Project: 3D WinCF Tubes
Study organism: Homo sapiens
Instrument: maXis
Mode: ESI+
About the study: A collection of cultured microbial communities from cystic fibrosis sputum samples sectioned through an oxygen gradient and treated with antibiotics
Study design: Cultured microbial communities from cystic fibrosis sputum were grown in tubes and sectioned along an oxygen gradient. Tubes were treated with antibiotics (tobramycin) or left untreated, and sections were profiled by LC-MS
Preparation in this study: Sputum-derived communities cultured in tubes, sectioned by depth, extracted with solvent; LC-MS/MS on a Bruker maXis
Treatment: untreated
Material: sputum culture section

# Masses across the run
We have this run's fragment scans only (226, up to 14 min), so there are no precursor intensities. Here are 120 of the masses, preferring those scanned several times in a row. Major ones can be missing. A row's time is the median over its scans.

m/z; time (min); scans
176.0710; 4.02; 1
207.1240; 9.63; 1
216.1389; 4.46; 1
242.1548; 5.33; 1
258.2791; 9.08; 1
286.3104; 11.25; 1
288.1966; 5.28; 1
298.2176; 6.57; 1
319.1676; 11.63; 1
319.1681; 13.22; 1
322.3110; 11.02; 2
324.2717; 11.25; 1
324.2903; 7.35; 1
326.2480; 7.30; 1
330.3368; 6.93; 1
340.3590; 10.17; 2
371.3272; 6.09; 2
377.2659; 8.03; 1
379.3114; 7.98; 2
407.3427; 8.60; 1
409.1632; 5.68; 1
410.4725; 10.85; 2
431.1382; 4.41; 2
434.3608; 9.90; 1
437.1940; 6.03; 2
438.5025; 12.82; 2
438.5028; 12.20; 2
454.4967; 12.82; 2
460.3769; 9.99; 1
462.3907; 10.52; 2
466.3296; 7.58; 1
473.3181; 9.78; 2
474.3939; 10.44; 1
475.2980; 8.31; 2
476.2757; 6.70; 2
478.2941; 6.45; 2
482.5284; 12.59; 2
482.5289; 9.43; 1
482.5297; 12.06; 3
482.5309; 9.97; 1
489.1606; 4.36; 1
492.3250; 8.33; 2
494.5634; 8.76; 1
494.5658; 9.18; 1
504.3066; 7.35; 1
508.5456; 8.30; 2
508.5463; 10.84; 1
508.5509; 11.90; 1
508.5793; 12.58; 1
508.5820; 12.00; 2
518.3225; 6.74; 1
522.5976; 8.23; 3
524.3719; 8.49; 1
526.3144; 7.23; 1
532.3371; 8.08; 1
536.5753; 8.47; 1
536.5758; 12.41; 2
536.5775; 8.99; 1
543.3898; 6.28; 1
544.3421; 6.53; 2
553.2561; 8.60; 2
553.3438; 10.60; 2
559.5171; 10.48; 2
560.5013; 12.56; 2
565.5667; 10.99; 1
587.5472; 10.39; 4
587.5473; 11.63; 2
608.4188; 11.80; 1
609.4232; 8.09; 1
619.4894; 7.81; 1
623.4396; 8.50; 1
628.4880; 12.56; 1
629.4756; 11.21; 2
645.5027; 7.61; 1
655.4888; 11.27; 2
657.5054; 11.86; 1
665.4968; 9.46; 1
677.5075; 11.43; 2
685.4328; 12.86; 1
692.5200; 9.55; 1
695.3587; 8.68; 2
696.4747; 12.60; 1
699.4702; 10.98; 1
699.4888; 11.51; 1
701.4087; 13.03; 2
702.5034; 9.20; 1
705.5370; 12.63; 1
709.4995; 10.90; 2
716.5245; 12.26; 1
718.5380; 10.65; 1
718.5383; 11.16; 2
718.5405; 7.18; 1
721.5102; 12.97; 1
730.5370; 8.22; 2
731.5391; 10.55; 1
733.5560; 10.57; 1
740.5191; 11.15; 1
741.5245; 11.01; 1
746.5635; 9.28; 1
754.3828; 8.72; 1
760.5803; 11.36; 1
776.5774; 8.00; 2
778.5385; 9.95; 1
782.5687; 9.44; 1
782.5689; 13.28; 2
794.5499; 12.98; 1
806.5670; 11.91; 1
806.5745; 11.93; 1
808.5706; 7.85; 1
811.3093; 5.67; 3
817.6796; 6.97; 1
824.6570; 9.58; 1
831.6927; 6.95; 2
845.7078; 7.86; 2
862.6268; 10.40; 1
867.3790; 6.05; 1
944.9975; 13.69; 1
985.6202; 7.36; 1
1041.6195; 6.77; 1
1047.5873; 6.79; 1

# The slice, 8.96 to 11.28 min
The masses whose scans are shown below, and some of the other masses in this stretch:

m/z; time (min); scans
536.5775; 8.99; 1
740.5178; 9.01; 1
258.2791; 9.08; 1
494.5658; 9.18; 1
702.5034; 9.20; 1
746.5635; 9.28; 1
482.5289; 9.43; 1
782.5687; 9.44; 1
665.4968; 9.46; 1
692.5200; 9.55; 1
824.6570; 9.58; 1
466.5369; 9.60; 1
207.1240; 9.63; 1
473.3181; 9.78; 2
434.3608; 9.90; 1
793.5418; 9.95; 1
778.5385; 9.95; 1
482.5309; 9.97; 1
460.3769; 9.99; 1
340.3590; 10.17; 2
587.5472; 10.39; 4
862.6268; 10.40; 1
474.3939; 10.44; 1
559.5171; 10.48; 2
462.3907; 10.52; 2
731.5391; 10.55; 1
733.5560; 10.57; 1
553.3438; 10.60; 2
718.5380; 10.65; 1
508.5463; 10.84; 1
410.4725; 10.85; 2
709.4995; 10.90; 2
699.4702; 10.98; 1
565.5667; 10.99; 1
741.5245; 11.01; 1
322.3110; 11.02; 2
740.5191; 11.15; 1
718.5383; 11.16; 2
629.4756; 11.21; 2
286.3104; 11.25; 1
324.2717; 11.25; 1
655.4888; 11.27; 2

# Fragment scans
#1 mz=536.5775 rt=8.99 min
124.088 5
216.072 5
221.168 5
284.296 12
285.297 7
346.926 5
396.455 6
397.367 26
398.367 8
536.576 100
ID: Ion formula probably C36H74NO+. This scan alone may not settle the call.

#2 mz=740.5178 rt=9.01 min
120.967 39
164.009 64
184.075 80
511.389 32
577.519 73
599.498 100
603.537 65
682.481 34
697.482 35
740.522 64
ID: Ion formula C41H75NO8P+; adduct and structure open. (p = 0.94) Likely class: Glycerophospholipids. This scan alone may not settle the call.

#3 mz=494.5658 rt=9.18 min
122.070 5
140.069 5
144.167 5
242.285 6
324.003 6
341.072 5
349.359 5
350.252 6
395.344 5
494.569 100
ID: Ion formula probably C34H72N+.

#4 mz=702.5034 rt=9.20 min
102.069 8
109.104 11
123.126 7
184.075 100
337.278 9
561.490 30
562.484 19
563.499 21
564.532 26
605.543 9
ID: Ion formula probably C38H73NO8P+. (p = 0.75) Likely class: Glycerophospholipids.

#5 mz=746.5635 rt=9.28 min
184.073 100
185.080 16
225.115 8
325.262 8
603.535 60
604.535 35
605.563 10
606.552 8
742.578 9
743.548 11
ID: Ion formula probably C41H81NO8P+. (p = 0.75) Likely class: Glycerophospholipids.

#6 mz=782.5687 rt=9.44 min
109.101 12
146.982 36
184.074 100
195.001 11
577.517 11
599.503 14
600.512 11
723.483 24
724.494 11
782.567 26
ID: Ion C44H81NO8P+, likely [M+H]+ of C44H80NO8P; structure open. (p = 0.75) Likely class: Glycerophospholipids.

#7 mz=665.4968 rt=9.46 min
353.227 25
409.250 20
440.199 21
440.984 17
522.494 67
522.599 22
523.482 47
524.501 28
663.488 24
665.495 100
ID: Ion formula probably C37H70NaO8+. The call may need more than this one scan.

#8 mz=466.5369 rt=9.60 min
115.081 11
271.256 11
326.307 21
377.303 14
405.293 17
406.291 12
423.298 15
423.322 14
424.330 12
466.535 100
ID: Ion formula probably C32H68N+. This scan alone may not settle the call. Some main peaks are unassigned, so the spectrum may be mixed.

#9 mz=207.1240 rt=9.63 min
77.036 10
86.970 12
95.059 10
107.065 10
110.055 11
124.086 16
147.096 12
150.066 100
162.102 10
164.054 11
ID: Candidate ion formulas, none certain: C10H15N4O+ 0.09. Mass differences fit CH3NO to 162.102.

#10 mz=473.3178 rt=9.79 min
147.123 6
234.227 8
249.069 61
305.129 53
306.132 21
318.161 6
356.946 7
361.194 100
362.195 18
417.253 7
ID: Ion C29H46O3P+, likely [M+H]+ of C29H45O3P; structure open. (p = 0.89). Likely class: Benzene and substituted derivatives.
Ranked candidates for C29H45O3P [M+H]+:
CC(C)(C)c1ccc(OP(C)(=O)Oc2ccc(C(C)(C)C)cc2C(C)(C)C)c(C(C)(C)C)c1, p=0.25
bis(2,4-ditert-butylphenyl) methyl phosphite, COP(Oc1ccc(C(C)(C)C)cc1C(C)(C)C)Oc1ccc(C(C)(C)C)cc1C(C)(C)C, p=0.14
Cc1cc(C(C)(C)C)c(OP(O)Oc2ccc(C(C)(C)C)cc2C(C)(C)C)c(C(C)(C)C)c1, p=0.11
other, p=0.50

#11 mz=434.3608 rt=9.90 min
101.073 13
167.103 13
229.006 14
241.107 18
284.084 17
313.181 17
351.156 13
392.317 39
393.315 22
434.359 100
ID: Ion formula probably C27H48NO3+. This scan alone may not settle the call. Some main peaks are unassigned, so the spectrum may be mixed.

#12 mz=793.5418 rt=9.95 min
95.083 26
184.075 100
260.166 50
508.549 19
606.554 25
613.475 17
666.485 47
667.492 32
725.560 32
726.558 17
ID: Tentatively the lipid PC 36:7 (C44H74NO8P, [M+NH4]+). This scan alone may not settle the call. (p = 0.58)

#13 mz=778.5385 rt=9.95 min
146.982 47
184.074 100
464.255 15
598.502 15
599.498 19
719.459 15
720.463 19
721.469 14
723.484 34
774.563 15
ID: Assigned product ions: 720.463 C40H67NO8P+, 719.459 C41H68O8P+, 464.255 C25H39NO5P+. Ion formula probably C44H77NO8P+. (p = 0.75) Likely class: Glycerophospholipids.

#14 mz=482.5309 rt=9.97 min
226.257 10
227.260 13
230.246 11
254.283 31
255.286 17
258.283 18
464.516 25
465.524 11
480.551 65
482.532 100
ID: Mass differences fit H2O to 464.516.

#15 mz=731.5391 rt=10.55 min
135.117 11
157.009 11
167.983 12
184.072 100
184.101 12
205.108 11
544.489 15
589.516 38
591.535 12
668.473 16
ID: Low-mass fragments fit 135.117 C10H15+.

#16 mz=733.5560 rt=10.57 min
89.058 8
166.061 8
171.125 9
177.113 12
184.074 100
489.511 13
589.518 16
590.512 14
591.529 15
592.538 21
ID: Mass differences fit C2H8NO4P to 592.538. Low-mass fragments fit 89.058 C4H9O2+.

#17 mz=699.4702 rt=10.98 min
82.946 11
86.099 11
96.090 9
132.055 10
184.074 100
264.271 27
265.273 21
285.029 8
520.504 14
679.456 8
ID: Ion formula probably C37H68N2O8P+.

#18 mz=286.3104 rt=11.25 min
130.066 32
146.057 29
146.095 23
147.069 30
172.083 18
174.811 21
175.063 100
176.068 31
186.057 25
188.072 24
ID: No annotation.

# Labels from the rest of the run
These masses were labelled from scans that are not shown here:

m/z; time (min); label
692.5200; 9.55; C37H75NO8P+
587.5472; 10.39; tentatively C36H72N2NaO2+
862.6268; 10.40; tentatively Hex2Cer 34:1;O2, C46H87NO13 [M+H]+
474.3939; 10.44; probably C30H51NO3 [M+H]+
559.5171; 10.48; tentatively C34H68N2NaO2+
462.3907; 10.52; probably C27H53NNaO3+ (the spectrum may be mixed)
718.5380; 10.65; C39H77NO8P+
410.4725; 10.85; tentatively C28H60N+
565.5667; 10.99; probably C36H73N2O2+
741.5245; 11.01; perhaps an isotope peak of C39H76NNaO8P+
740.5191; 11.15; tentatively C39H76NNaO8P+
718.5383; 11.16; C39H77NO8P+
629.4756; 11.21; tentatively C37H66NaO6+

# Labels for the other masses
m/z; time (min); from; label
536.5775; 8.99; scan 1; tentatively C36H74NO+
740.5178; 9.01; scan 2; probably C41H75NO8P+
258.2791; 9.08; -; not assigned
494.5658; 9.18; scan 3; tentatively C34H72N+
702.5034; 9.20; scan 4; tentatively C38H73NO8P+
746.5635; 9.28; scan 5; tentatively C41H81NO8P+
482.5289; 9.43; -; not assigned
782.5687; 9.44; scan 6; probably C44H80NO8P [M+H]+
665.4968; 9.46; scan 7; tentatively C37H70NaO8+
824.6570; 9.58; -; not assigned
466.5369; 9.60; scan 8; tentatively C32H68N+ (the spectrum may be mixed)
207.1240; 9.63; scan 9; not assigned
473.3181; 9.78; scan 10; probably C29H45O3P [M+H]+
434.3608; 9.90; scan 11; tentatively C27H48NO3+ (the spectrum may be mixed)
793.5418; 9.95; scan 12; tentatively PC 36:7, C44H74NO8P [M+NH4]+
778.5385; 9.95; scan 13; tentatively C44H77NO8P+
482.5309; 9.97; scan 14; not assigned
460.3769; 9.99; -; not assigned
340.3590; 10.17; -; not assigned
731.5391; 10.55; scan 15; not assigned
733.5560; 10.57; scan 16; not assigned
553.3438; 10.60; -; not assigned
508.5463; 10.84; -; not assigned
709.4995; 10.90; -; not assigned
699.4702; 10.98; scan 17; tentatively C37H68N2O8P+
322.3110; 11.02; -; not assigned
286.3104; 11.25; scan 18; not assigned
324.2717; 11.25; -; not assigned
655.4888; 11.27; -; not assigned